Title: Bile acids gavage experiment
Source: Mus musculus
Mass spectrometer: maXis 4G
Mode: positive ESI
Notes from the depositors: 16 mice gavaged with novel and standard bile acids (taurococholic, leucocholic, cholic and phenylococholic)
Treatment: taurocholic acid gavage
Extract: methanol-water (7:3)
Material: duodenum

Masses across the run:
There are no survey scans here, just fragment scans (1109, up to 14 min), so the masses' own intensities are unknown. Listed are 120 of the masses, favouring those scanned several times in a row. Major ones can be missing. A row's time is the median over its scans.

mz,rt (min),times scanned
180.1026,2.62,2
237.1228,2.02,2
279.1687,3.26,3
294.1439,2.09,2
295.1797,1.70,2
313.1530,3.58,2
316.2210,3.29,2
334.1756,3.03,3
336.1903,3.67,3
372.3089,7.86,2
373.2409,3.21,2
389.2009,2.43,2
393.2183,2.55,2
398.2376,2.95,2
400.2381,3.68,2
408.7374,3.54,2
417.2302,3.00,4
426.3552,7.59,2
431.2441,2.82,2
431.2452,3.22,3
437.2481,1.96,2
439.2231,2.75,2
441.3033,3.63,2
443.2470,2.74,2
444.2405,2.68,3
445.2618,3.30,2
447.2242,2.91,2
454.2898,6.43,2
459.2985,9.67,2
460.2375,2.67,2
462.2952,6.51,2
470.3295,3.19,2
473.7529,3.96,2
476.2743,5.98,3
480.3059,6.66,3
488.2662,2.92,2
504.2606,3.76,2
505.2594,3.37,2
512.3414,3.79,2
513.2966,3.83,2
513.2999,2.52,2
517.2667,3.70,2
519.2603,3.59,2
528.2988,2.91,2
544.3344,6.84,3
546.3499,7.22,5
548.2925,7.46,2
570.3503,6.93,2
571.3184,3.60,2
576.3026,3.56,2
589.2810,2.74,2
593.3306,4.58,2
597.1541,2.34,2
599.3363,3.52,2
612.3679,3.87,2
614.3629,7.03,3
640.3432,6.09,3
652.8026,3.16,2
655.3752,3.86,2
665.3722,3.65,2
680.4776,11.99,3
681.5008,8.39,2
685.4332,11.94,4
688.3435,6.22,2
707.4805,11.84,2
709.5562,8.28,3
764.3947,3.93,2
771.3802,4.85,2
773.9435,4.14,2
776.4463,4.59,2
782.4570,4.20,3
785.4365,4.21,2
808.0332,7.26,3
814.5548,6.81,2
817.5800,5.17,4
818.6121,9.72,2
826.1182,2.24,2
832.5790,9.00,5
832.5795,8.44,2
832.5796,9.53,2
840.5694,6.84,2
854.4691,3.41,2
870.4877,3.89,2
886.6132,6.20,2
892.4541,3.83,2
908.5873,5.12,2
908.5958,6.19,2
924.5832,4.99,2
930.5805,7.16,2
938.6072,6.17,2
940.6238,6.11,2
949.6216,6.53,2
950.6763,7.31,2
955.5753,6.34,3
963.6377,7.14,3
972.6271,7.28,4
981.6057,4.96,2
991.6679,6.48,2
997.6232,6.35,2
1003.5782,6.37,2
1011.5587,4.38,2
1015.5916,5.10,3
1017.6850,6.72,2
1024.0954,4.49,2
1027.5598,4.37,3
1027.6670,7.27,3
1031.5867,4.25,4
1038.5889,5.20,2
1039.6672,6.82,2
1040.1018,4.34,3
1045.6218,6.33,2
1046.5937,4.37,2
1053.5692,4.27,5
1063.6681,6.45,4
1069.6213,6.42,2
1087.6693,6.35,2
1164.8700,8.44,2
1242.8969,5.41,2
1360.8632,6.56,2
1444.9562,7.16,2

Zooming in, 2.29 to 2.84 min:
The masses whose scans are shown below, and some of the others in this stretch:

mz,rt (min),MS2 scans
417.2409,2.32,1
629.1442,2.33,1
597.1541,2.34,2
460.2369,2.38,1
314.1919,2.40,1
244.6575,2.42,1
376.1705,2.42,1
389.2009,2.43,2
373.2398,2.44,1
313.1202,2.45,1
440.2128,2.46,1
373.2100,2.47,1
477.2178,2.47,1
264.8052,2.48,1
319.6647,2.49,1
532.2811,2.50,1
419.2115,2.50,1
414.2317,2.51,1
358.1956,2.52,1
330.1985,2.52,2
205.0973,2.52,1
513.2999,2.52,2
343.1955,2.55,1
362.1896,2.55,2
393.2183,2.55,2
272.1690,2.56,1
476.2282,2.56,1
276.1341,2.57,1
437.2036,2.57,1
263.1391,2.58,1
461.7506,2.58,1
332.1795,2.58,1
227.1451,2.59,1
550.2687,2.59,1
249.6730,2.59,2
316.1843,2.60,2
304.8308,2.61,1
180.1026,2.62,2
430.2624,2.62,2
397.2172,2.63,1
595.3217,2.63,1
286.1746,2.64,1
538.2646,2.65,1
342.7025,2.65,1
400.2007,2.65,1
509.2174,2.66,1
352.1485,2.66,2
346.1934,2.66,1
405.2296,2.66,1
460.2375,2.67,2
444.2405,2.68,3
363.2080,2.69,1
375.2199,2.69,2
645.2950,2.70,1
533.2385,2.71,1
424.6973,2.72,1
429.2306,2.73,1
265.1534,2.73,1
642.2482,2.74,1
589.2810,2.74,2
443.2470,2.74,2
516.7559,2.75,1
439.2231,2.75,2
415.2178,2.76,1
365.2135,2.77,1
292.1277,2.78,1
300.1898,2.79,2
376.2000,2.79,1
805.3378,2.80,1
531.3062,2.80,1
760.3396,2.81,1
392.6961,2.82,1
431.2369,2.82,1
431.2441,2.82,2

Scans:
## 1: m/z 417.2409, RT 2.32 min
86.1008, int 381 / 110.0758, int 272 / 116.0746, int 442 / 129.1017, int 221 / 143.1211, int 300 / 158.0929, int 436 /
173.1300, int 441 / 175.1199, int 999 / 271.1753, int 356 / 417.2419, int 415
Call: The ion is C17H33N6O6+. A better scan would help confirm this.

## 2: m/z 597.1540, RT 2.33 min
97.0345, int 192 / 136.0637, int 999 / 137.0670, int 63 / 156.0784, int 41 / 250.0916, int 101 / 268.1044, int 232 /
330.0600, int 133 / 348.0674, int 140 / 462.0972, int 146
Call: C20H26N10O10P+; most likely C20H25N10O10P as [M+H]+. No structure assigned. A better scan would help confirm this. Estimated probability 0.71.
Chance of each structure for C20H25N10O10P [M+H]+: Nc1ncnc2c1ncn2C1OC(COP(=O)(O)OC2C(CO)OC(n3cnc4c(N)ncnc43)C2O)C(O)C1O: 0.15; Nc1ncnc2c1ncn2C1OC(COP(=O)(O)OC2C(O)C(CO)OC2n2cnc3c(N)ncnc32)C(O)C1O: 0.12; Nc1ncnc2c1ncn2C1OC(CO)C(OP(=O)(O)OC2C(CO)OC(n3cnc4c(N)ncnc43)C2O)C1O: 0.03; not listed: 0.70

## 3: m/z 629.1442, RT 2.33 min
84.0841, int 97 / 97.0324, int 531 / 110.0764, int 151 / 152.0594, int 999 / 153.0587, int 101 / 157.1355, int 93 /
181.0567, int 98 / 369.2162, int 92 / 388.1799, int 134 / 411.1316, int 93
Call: Tentative composition C20H26N10O12P+. A better scan would help confirm this. Estimated probability 0.70.
Chance of each structure for C20H25N10O12P [M+H]+: Nc1nc2c(ncn2C2OC(COP(=O)(O)OC3C(CO)OC(n4cnc5c(=O)[nH]c(N)nc54)C3O)C(O)C2O)c(=O)[nH]1: 0.22; Nc1nc2c(ncn2C2OC(COP(=O)(O)OC3C(O)C(CO)OC3n3cnc4c(=O)[nH]c(N)nc43)C(O)C2O)c(=O)[nH]1: 0.06; Nc1nc2c(ncn2C2OC(COP(=O)(O)OCC3OC(n4cnc5c(=O)[nH]c(N)nc54)C(O)C3O)C(O)C2O)c(=O)[nH]1: 0.03; Nc1nc2c(ncn2C2OC(C(O)P(=O)(O)OC3C(CO)OC(n4cnc5c(=O)[nH]c(N)nc54)C3O)C(O)C2O)c(=O)[nH]1: 0.03; not listed: 0.66

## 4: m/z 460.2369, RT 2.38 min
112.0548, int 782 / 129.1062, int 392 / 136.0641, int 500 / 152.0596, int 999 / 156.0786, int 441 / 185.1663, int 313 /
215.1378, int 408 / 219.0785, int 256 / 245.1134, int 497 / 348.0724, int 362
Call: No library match. Formula: undetermined.

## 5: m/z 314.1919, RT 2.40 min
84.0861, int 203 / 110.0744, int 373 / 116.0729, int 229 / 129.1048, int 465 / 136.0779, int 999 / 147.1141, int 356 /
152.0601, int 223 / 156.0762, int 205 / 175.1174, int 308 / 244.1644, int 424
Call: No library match. Formula: undetermined.

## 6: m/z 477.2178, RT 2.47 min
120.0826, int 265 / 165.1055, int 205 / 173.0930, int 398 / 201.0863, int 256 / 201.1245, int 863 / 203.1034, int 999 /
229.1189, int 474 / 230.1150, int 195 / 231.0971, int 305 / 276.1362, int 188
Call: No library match. Formula: undetermined.

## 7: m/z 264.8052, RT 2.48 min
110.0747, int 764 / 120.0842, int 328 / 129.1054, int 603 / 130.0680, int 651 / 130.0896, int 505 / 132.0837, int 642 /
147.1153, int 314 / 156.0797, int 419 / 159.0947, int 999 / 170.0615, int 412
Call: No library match. Formula: undetermined.

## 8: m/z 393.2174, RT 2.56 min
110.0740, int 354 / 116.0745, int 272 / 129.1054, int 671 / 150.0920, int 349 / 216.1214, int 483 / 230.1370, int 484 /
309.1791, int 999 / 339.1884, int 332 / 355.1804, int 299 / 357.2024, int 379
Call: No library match. Formula: undetermined. Losses from the precursor: 3 H2O to 339.1884. Fragments with one fitting formula: 150.0920 C9H12NO+.

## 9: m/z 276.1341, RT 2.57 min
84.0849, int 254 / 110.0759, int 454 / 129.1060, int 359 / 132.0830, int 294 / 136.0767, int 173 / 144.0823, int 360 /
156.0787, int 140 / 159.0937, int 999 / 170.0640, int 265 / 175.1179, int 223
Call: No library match. Formula: undetermined.

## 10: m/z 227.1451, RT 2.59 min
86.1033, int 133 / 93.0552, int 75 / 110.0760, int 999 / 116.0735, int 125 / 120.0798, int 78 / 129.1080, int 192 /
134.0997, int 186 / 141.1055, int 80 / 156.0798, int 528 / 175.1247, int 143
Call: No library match. Formula: undetermined.

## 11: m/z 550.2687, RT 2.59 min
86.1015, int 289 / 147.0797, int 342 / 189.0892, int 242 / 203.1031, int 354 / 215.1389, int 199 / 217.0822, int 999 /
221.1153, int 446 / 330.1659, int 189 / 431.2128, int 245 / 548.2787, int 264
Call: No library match. Formula: undetermined.

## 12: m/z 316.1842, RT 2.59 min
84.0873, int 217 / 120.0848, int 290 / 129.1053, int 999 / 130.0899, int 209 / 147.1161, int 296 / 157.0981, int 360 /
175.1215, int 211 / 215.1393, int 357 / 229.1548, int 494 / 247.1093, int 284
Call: Tentative composition C14H26N3O5+. A better scan would help confirm this. Much of the strong signal is not assigned to this ion.

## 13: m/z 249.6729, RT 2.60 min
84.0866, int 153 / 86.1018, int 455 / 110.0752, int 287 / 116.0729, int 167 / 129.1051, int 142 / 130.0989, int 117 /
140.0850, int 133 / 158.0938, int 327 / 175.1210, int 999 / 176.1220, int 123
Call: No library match. Formula: undetermined.

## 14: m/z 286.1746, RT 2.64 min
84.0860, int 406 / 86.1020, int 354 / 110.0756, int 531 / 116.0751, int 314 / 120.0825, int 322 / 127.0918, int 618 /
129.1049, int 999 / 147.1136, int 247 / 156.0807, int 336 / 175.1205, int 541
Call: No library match. Formula: undetermined.

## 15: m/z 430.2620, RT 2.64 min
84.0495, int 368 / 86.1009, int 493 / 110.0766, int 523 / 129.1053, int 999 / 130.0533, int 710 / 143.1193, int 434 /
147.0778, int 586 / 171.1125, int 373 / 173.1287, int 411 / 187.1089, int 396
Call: Tentative composition C19H36N5O6+. A better scan would help confirm this.

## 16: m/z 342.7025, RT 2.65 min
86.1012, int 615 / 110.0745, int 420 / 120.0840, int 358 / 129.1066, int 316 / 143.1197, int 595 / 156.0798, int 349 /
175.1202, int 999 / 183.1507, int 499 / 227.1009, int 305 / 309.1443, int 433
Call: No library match. Formula: undetermined.

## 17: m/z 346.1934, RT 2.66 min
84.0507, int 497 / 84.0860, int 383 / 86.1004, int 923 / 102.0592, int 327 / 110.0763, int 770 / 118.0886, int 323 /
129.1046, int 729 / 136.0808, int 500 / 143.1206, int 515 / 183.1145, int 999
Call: Tentative composition C15H28N3O6+. A better scan would help confirm this. Much of the strong signal is not assigned to this ion.

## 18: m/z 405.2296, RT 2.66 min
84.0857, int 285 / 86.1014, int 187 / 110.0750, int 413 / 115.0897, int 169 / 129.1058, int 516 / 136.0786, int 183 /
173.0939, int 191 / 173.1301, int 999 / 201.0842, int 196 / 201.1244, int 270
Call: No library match. Formula: undetermined.

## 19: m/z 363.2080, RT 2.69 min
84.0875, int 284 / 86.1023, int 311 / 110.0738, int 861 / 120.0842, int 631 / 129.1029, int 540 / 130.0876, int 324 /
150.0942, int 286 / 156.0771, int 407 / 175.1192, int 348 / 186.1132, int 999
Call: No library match. Formula: undetermined. Fragments with one fitting formula: 129.1029 C6H13N2O+.

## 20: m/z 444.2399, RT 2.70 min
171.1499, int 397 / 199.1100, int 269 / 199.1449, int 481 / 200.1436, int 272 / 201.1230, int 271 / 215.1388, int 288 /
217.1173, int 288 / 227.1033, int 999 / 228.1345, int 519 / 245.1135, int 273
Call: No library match. Formula: undetermined. Fragments with one fitting formula: 171.1499 C9H19N2O+.

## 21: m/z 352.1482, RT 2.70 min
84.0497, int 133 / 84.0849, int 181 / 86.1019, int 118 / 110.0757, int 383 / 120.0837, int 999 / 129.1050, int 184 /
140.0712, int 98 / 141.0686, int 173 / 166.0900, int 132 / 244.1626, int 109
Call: Tentative composition C16H22N3O6+. Much of the strong signal is not assigned to this ion.

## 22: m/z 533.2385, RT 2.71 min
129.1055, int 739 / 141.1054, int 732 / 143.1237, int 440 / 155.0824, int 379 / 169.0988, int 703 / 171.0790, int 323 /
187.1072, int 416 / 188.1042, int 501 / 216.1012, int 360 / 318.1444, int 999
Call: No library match. Formula: undetermined.

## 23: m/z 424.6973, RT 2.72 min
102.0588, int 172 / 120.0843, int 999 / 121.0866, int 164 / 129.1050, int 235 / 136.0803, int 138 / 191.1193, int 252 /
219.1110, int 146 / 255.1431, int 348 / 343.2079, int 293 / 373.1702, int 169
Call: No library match. Formula: undetermined.

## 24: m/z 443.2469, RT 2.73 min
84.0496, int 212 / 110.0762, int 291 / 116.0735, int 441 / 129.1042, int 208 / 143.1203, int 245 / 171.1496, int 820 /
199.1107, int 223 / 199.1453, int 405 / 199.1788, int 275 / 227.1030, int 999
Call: The ion is C20H35N4O7+. A better scan would help confirm this.

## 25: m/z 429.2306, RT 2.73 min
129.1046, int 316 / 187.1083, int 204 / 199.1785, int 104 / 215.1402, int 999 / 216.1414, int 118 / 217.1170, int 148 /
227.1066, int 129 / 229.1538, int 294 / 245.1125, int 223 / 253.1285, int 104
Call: Tentative composition C19H33N4O7+. A better scan would help confirm this. Estimated probability 0.82.

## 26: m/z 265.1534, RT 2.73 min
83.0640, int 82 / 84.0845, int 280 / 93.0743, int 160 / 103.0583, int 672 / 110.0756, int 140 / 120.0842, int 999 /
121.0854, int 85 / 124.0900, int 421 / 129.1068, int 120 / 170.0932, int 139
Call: C14H21N2O3+; most likely C14H20N2O3 as [M+H]+. No structure assigned. Much of the strong signal is not assigned to this ion.

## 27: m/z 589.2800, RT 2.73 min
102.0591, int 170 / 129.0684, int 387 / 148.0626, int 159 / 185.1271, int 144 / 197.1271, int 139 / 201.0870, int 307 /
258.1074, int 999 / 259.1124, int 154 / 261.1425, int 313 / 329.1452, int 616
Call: C24H41N6O11+; most likely C24H40N6O11 as [M+H]+. No structure assigned. Estimated probability 0.95.

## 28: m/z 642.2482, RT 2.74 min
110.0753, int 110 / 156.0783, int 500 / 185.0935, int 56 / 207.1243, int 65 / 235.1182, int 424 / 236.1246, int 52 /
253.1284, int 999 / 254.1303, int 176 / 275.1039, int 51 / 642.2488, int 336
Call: C29H36N7O10+; most likely C29H35N7O10 as [M+H]+. No structure assigned. Estimated probability 0.96.
Chance of each structure for C29H35N7O10 [M+H]+: O=C(O)CC(NC(=O)C(Cc1ccc(O)cc1)NC(=O)C1CCC(=O)N1)C(=O)N1CCCC1C(=O)NC(Cc1cnc[nH]1)C(=O)O (in silico): 0.22; not listed: 0.78

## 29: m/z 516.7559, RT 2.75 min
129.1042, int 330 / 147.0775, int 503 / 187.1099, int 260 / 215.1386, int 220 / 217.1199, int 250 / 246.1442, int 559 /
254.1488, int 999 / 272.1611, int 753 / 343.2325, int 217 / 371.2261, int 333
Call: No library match. Formula: undetermined.

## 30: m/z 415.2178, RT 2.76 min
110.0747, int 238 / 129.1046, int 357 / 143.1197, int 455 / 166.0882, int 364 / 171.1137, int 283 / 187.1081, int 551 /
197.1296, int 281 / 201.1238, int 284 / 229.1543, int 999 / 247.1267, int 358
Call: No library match. Formula: undetermined.

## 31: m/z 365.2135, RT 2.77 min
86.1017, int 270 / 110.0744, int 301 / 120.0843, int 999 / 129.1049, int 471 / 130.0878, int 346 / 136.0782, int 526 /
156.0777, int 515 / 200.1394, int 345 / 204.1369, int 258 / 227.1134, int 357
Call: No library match. Formula: undetermined.

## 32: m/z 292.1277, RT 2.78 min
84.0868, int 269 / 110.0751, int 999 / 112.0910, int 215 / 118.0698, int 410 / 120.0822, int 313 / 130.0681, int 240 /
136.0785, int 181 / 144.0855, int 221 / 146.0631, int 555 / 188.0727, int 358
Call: C14H18N3O4+; most likely C14H17N3O4 as [M+H]+. No structure assigned. Much of the strong signal is not assigned to this ion.

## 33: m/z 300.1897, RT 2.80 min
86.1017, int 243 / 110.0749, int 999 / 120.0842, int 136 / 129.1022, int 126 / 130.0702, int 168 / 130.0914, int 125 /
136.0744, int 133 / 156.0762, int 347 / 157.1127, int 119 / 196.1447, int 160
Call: Tentative composition C14H26N3O4+. This ion alone may not settle the call. Much of the strong signal is not assigned to this ion.

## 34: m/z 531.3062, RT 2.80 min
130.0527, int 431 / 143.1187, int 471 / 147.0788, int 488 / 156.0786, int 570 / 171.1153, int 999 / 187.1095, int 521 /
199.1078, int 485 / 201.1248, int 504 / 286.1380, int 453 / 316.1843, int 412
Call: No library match. Formula: undetermined. Fragments with one fitting formula: 143.1187 C7H15N2O+.

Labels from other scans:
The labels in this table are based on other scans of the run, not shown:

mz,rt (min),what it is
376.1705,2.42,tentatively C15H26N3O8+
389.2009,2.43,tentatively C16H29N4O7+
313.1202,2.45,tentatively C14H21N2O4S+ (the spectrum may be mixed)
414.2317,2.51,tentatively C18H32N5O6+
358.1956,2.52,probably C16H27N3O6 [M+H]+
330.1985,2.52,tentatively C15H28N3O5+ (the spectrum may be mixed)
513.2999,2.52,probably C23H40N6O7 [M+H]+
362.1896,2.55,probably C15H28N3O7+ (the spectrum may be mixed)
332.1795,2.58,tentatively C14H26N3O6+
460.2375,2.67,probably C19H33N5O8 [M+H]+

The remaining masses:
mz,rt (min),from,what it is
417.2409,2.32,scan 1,probably C17H33N6O6+
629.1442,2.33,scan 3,tentatively C20H26N10O12P+
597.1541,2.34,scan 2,probably C20H25N10O10P [M+H]+
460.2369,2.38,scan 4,unknown
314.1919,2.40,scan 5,unknown
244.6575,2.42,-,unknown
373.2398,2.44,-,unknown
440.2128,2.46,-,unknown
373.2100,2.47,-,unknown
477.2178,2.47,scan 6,unknown
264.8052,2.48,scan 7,unknown
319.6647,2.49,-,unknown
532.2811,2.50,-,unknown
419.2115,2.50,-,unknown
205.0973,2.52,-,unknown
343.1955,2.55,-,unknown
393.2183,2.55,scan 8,unknown
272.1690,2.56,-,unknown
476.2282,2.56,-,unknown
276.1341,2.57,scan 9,unknown
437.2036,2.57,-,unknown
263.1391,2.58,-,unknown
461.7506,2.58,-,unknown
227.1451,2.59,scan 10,unknown
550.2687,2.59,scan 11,unknown
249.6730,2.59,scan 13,unknown
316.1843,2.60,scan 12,tentatively C14H26N3O5+ (the spectrum may be mixed)
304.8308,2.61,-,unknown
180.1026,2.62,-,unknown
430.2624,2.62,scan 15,tentatively C19H36N5O6+
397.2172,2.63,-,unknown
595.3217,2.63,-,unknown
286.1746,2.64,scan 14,unknown
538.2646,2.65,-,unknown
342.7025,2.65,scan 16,unknown
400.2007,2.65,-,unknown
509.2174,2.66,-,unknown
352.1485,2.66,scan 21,tentatively C16H22N3O6+ (the spectrum may be mixed)
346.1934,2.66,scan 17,tentatively C15H28N3O6+ (the spectrum may be mixed)
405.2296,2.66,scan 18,unknown
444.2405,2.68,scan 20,unknown
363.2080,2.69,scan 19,unknown
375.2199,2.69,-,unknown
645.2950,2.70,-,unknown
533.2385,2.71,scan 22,unknown
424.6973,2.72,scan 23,unknown
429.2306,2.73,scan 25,tentatively C19H33N4O7+
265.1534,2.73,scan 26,probably C14H20N2O3 [M+H]+ (the spectrum may be mixed)
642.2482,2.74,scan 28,probably C29H35N7O10 [M+H]+
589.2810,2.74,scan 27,probably C24H40N6O11 [M+H]+
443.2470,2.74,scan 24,probably C20H35N4O7+
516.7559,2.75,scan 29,unknown
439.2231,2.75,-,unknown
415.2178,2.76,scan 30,unknown
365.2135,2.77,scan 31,unknown
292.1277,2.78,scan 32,probably C14H17N3O4 [M+H]+ (the spectrum may be mixed)
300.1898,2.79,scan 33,tentatively C14H26N3O4+ (the spectrum may be mixed)
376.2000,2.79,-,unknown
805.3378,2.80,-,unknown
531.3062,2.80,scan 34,unknown
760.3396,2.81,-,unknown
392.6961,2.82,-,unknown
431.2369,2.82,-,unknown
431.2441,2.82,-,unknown